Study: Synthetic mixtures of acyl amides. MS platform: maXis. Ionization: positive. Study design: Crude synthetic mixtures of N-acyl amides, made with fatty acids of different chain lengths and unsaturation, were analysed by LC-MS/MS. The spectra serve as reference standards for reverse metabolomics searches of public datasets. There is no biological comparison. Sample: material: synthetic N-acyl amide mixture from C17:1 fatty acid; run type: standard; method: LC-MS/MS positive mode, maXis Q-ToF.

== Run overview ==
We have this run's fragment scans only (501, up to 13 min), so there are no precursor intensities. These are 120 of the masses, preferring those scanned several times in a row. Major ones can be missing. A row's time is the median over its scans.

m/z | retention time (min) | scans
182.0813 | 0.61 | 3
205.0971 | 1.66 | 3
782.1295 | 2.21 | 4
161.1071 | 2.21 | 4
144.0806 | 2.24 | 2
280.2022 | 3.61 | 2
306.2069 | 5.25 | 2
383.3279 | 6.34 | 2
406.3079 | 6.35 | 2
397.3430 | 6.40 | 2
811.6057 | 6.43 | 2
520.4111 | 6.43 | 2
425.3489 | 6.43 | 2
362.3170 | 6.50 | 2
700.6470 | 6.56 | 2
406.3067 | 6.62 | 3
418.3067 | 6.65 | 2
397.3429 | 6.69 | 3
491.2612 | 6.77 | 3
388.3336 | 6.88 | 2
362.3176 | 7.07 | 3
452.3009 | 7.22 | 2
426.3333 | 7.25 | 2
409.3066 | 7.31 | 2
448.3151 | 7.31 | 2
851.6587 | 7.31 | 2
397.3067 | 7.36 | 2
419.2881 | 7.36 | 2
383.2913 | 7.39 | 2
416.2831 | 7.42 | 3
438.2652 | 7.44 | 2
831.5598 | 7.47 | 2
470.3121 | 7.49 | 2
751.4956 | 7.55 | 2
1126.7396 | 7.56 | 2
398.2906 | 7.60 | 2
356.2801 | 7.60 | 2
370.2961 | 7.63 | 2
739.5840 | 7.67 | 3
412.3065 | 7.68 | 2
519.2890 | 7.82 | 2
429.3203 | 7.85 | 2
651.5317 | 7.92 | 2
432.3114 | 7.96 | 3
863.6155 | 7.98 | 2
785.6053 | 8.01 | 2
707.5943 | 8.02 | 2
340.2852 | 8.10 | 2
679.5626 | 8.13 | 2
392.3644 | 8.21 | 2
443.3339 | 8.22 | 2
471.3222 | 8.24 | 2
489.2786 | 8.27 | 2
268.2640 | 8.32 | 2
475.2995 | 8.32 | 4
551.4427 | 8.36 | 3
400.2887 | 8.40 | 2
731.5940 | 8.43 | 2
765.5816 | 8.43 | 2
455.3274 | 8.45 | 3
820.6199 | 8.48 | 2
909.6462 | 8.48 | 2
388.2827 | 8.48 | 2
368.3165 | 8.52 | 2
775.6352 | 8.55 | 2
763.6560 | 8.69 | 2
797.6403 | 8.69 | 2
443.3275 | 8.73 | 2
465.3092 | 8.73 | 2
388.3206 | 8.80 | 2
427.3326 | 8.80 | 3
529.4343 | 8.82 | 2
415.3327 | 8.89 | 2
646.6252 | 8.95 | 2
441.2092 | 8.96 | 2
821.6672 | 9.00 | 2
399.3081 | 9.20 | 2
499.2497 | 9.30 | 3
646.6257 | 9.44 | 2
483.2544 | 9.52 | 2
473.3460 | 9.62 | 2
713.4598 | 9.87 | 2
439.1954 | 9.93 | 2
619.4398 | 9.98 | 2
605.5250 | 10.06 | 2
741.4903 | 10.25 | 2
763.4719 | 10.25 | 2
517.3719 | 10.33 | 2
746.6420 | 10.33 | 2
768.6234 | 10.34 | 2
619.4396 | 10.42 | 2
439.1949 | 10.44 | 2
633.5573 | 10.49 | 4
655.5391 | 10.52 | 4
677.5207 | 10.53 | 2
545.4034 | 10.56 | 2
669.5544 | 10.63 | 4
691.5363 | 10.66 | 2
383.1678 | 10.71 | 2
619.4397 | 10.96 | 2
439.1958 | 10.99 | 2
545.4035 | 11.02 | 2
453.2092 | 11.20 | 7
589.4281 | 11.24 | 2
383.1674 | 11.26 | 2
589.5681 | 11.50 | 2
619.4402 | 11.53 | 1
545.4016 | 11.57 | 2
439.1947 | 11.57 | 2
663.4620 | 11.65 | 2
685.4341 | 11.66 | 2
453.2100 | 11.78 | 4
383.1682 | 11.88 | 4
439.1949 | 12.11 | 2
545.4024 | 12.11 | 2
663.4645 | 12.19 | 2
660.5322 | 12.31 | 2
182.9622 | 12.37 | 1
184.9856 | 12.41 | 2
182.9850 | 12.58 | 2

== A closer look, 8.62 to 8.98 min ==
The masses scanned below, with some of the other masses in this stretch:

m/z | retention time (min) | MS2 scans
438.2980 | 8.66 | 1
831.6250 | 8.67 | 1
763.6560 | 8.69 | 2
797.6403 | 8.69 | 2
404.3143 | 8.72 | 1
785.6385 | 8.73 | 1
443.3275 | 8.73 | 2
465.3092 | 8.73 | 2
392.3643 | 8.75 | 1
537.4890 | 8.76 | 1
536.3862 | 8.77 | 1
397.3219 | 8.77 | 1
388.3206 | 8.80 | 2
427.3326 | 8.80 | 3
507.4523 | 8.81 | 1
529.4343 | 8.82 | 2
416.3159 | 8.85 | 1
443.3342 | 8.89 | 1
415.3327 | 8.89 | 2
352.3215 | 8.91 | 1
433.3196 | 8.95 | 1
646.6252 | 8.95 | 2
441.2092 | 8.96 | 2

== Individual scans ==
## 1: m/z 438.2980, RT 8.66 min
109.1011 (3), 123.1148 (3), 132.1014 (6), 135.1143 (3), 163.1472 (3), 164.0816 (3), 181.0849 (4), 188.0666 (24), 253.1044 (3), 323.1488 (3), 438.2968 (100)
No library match. No formula scored well. Low-mass fragments fit 163.1472 C12H19+, 109.1011 C8H13+.

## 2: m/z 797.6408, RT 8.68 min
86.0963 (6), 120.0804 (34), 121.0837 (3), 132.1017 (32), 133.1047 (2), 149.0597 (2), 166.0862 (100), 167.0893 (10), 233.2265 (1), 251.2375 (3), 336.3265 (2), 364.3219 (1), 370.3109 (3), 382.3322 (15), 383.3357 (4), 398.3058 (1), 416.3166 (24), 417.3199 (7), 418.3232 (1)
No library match. No formula scored well. Low-mass fragments fit 120.0804 C8H10N+, 86.0963 C5H12N+. Often a marker: 120.0804 (phenylalanine immonium); isomers are possible.

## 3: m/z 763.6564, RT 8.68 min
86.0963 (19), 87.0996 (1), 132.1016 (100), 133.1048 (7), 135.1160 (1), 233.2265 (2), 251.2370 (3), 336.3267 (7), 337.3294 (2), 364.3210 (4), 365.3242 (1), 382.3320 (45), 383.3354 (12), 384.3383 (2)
The ion is C46H87N2O6+. (p = 0.99).
Assigned peaks: 86.0963: C5H12N+; 132.1016: C6H14NO2+; 336.3267: C22H42NO+; 382.3320: C23H44NO3+

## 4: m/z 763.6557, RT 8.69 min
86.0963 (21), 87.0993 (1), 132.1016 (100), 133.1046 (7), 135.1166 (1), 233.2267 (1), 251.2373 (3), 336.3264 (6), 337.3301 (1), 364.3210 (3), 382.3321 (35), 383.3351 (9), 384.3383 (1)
The ion is C46H87N2O6+. (p = 0.99).
Assigned peaks: 86.0963: C5H12N+; 132.1016: C6H14NO2+; 336.3264: C22H42NO+; 382.3321: C23H44NO3+

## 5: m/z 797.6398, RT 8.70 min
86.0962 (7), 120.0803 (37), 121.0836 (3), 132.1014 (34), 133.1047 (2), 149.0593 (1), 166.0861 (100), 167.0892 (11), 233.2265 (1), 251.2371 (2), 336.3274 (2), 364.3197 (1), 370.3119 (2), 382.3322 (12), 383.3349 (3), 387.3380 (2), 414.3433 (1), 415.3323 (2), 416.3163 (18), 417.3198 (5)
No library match. No formula scored well. Low-mass fragments fit 120.0803 C8H10N+, 86.0962 C5H12N+. Often a marker: 120.0803 (phenylalanine immonium); isomers are possible.

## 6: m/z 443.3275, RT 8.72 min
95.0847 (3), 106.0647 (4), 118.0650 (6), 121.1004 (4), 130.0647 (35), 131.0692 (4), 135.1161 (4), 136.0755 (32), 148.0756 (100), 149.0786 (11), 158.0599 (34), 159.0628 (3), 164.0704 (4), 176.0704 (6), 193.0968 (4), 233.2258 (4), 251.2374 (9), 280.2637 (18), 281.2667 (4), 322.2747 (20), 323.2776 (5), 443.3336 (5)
Likely formula C27H42N2O3 ([M+H]+, ion C27H43N2O3+). (p = 0.77).
Assigned peaks: 106.0647: C7H8N+; 118.0650: C8H8N+; 130.0647: C9H8N+; 135.1161: C10H15+; 136.0755: C8H10NO+; 148.0756: C9H10NO+; 158.0599: C10H8NO+; 176.0704: C10H10NO2+; 233.2258: C17H29+; 251.2374: C17H31O+; 280.2637: C18H34NO+; 322.2747: C20H36NO2+

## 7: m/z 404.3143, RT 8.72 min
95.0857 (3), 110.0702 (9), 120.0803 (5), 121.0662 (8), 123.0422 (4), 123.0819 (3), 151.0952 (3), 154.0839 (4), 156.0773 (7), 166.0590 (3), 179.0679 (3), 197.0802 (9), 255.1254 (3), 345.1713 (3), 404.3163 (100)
Ion formula probably C25H42NO3+. This scan alone may not settle the call.

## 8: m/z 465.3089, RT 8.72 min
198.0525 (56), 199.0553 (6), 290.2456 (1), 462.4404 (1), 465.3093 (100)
Comes out with scan 6, and together they fit one molecule, C27H42N2O3, as [M+H]+ there and [M+Na]+ here. So this ion is probably C27H42N2NaO3+.
Assigned peaks: 198.0525: C10H9NNaO2+; 465.3093: C27H42N2NaO3+ precursor

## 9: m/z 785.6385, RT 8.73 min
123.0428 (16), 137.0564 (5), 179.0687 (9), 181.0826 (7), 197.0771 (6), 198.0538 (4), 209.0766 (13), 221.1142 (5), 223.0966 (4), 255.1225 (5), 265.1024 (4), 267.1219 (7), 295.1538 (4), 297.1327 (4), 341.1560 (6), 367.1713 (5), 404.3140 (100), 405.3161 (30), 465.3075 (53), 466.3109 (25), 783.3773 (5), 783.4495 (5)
The ion is C46H86N2NaO6+. Another ion of the same compound would help confirm this. (p = 0.92).
Assigned peaks: 198.0538: C12H8NO2+; 209.0766: C6H13N2O6+; 221.1142: C11H18NaO3+; 255.1225: C13H19O5+; 267.1219: C14H19O5+; 295.1538: C16H23O5+; 297.1327: C15H21O6+

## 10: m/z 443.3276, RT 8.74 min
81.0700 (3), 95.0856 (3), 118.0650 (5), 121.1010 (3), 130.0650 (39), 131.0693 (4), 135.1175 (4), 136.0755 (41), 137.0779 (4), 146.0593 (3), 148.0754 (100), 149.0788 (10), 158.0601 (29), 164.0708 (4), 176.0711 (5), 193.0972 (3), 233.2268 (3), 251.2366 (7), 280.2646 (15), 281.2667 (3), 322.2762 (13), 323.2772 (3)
Likely formula C27H42N2O3 ([M+H]+, ion C27H43N2O3+). (p = 0.77).
Assigned peaks: 118.0650: C8H8N+; 130.0650: C9H8N+; 135.1175: C10H15+; 136.0755: C8H10NO+; 148.0754: C9H10NO+; 158.0601: C10H8NO+; 164.0708: C9H10NO2+; 176.0711: C10H10NO2+; 251.2366: C17H31O+; 280.2646: C18H34NO+

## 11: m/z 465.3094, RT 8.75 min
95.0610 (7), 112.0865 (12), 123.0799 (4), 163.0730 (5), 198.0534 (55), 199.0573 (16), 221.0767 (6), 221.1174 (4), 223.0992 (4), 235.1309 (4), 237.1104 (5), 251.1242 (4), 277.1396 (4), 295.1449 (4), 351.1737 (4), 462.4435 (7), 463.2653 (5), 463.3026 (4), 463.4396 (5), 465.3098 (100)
Elutes with scan 6, and together they fit one molecule, C27H42N2O3, as [M+H]+ there and [M+Na]+ here. The ion is then C27H42N2NaO3+.

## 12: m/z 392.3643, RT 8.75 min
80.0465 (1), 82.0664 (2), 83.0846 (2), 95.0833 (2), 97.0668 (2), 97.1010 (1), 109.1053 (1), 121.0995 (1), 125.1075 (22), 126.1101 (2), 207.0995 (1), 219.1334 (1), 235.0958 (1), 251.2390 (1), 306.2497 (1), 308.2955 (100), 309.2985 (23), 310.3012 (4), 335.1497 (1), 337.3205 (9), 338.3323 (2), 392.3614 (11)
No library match. Candidate ion formulas, none certain: C24H46N3O+ 0.48. Low-mass fragments fit 125.1075 C7H13N2+.

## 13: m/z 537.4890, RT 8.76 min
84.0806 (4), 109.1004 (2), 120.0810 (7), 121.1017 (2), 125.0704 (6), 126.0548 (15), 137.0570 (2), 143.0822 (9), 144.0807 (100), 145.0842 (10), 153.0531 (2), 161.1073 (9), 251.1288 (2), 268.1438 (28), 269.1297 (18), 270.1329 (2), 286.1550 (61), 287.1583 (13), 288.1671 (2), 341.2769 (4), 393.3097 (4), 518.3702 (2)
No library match. No formula scored well. Low-mass fragments fit 161.1073 C10H13N2+, 144.0807 C10H10N+, 126.0548 C6H8NO2+, 120.0810 C8H10N+.

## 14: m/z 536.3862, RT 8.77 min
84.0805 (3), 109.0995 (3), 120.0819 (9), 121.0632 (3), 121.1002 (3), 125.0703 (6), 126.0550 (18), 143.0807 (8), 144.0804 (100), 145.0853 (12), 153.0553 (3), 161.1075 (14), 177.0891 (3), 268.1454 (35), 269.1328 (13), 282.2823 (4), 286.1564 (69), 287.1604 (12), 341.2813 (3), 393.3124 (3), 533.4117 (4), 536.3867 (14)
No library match. No formula scored well. Low-mass fragments fit 144.0804 C10H10N+, 143.0807 C6H11N2O2+, 126.0550 C6H8NO2+.

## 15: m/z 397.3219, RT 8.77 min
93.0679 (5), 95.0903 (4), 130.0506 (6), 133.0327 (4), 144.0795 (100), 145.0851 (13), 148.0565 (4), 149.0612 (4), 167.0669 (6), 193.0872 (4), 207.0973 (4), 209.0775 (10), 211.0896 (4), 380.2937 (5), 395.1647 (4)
Probably FA 16:1 amide of tryptamine, C26H40N2O, as [M+H]+. (p = 0.73).
Assigned peaks: 144.0795: C10H10N+; 380.2937: C26H38NO+ (NH3 lost)

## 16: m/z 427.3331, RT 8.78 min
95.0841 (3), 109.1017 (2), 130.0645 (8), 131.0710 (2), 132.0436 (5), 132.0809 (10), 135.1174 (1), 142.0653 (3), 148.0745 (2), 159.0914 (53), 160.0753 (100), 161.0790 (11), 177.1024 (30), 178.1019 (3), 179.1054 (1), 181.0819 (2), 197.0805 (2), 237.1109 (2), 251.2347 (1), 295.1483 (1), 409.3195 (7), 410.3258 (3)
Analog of FA 20:1 amide of serotonin; mass difference -42.0470, -C3H6. Formula C27H42N2O2, [M+H]+. Probably C3H6 fewer (shorter chain); the site is not known. Treat the relationship as a lead only.
Assigned peaks: 130.0645: C9H8N+; 132.0436: C8H6NO+; 132.0809: C9H10N+; 159.0914: C10H11N2+; 160.0753: C10H10NO+; 177.1024: C10H13N2O+; 409.3195: C27H41N2O+ (H2O lost)

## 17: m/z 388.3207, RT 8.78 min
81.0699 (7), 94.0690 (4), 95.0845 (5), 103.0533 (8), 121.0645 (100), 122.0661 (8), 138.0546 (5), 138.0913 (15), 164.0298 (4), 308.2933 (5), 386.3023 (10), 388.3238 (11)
Likely formula C25H41NO2 ([M+H]+, ion C25H42NO2+). (p = 0.81).
Assigned peaks: 81.0699: C6H9+; 95.0845: C7H11+; 103.0533: C8H7+; 121.0645: C8H9O+; 138.0546: C7H8NO2+; 138.0913: C8H12NO+; 308.2933: C20H38NO+ (C5H4O lost); 388.3238: C25H42NO2+ precursor

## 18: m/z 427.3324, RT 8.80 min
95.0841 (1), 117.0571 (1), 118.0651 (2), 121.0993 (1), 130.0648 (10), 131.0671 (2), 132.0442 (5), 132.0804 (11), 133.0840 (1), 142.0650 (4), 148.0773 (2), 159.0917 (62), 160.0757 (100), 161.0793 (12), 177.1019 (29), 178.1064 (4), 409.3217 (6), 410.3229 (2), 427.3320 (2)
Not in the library, but it fragments like FA 17:1 amide of tryptophan offset by -27.9949 = -CO. That gives C27H42N2O2 ([M+H]+). The formula is firmer than the structure.
Assigned peaks: 118.0651: C8H8N+; 130.0648: C9H8N+; 132.0804: C9H10N+; 142.0650: C10H8N+; 159.0917: C10H11N2+; 160.0757: C10H10NO+; 177.1019: C10H13N2O+; 409.3217: C27H41N2O+ (H2O lost); 427.3320: C27H43N2O2+ precursor

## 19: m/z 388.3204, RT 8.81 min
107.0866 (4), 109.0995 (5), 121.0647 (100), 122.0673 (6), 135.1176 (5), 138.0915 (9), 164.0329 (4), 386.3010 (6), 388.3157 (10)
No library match. Candidate ion formulas, none certain: C25H42NO2+ 0.54. The first would be C25H41NO2 as [M+H]+. Assuming C25H42NO2+: peaks explained: 138.0915 C8H12NO+, 121.0647 C8H9O+.

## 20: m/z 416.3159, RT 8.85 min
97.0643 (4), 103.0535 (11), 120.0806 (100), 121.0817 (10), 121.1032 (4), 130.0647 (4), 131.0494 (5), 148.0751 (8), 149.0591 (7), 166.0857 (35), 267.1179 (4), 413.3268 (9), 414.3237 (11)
Probably FA 17:1 amide of phenylalanine, C26H41NO3, as [M+H]+. (p = 0.70).
Assigned peaks: 103.0535: C8H7+; 120.0806: C8H10N+; 131.0494: C9H7O+; 148.0751: C9H10NO+; 149.0591: C9H9O2+; 166.0857: C9H12NO2+

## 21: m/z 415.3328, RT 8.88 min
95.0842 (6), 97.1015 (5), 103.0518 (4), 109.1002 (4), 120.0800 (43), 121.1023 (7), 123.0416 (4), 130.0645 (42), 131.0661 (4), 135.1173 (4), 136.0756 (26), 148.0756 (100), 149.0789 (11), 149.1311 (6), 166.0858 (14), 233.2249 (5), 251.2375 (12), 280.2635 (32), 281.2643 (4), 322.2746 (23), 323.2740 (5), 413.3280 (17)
[M+H]+ of C26H42N2O2; probably C16 0 N-Acyl Serotonin, CCCCCCCCCCCCCCCC(=O)NCCc1c[nH]c2ccc(O)cc12 or a near isomer. (p = 0.77). Likely class: Indoles and derivatives. This scan alone may not settle the call.
Assigned peaks: 97.1015: C7H13+; 109.1002: C8H13+; 120.0800: C8H10N+; 130.0645: C9H8N+; 135.1173: C10H15+; 136.0756: C8H10NO+; 148.0756: C9H10NO+; 166.0858: C9H12NO2+; 233.2249: C17H29+; 251.2375: C17H31O+; 280.2635: C18H34NO+; 322.2746: C20H36NO2+ (C6H7N lost); 323.2740: C24H35+ (C2H8N2O2 lost)
Chance of each structure for C26H42N2O2 [M+H]+: 44% C16 0 N-Acyl Serotonin, CCCCCCCCCCCCCCCC(=O)NCCc1c[nH]c2ccc(O)cc12; 5% N-[2-(1-hydroxyindol-3-yl)ethyl]hexadecanamide, CCCCCCCCCCCCCCCC(=O)NCCc1cn(O)c2ccccc12; 51% none of these

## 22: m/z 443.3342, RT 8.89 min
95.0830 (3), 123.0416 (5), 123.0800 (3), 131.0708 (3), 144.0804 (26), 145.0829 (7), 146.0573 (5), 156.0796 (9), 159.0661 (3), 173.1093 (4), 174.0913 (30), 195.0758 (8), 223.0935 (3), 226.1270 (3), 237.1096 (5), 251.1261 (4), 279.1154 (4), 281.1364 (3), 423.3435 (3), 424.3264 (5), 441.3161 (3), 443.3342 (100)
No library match. No formula scored well. Low-mass fragments fit 156.0796 C11H10N+, 144.0804 C10H10N+, 131.0708 C6H11O3+.

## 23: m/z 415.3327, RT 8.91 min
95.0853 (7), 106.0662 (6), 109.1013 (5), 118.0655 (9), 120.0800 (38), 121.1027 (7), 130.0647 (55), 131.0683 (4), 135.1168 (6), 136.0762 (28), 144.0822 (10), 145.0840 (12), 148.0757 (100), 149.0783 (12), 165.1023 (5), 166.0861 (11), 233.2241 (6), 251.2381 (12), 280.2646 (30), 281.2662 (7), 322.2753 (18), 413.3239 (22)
[M+H]+ of C26H42N2O2; probably C16 0 N-Acyl Serotonin, CCCCCCCCCCCCCCCC(=O)NCCc1c[nH]c2ccc(O)cc12 or a near isomer. This scan alone may not settle the call. (p = 0.76).
Assigned peaks: 95.0853: C7H11+; 109.1013: C8H13+; 118.0655: C8H8N+; 120.0800: C8H10N+; 130.0647: C9H8N+; 135.1168: C10H15+; 136.0762: C8H10NO+; 148.0757: C9H10NO+; 165.1023: C9H13N2O+; 166.0861: C9H12NO2+; 280.2646: C18H34NO+; 322.2753: C20H36NO2+ (C6H7N lost)
Chance of each structure for C26H42N2O2 [M+H]+: 44% C16 0 N-Acyl Serotonin, CCCCCCCCCCCCCCCC(=O)NCCc1c[nH]c2ccc(O)cc12; 5% N-[2-(1-hydroxyindol-3-yl)ethyl]hexadecanamide, CCCCCCCCCCCCCCCC(=O)NCCc1cn(O)c2ccccc12; 51% none of these

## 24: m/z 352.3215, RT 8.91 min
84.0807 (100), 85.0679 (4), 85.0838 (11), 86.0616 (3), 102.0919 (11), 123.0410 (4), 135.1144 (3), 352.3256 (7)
The ion is C22H42NO2+. (p = 0.99).
Assigned peaks: 84.0807: C5H10N+; 102.0919: C5H12NO+

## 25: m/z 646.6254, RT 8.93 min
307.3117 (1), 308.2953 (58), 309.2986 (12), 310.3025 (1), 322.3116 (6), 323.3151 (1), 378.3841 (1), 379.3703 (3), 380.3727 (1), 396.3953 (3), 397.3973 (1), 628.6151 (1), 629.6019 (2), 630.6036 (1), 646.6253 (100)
Likely formula C41H79N3O2 ([M+H]+, ion C41H80N3O2+). (p = 0.91).
Assigned peaks: 308.2953: C20H38NO+; 322.3116: C21H40NO+; 396.3953: C24H50N3O+; 646.6253: C41H80N3O2+ precursor
Chance of each structure for C41H79N3O2 [M+H]+: 5% CCCCCCCCC=CCCCCCCCC(=O)NCCCNCCNC(=O)CCCCCCCC=CCCCCCCCC (in silico); 5% CCCCCCCC=CCCCCCCCC(=O)NCCCCNCCCNC(=O)CCCCCCCC=CCCCCCCC (in silico); 90% none of these

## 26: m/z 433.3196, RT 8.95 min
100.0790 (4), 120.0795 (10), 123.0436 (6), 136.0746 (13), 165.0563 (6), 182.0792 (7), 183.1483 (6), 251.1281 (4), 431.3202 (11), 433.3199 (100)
The ion is C27H42N2NaO+. Another ion of the same compound would help confirm this.

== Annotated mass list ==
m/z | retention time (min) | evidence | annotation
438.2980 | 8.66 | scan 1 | not assigned
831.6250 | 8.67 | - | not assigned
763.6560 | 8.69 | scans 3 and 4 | C46H87N2O6+
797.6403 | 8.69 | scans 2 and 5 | not assigned
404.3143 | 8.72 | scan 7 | tentatively C25H42NO3+
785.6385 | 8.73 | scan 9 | probably C46H86N2NaO6+
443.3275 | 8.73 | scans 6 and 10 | probably C27H42N2O3 [M+H]+
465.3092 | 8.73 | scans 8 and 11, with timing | probably [M+Na]+ of the molecule that gives 443.3275 (C27H42N2O3)
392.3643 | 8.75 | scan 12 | not assigned
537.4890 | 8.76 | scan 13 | not assigned
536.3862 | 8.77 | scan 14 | not assigned
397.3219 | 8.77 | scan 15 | likely FA 16:1 amide of tryptamine, C26H40N2O [M+H]+
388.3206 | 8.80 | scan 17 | probably C25H41NO2 [M+H]+
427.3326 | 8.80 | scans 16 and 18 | probably C27H42N2O2 [M+H]+
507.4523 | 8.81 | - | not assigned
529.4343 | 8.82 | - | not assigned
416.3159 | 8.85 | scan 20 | likely FA 17:1 amide of phenylalanine, C26H41NO3 [M+H]+
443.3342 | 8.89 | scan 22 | not assigned
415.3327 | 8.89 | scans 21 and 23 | likely C16 0 N-Acyl Serotonin or an isomer, C26H42N2O2 [M+H]+
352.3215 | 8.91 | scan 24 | C22H42NO2+
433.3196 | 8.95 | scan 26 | probably C27H42N2NaO+
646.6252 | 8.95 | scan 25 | probably C41H79N3O2 [M+H]+
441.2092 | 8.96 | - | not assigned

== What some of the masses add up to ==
- At 8.73 min, 2 masses probably come from one molecule, C27H42N2O3: 443.3275 [M+H]+ and 465.3092 [M+Na]+.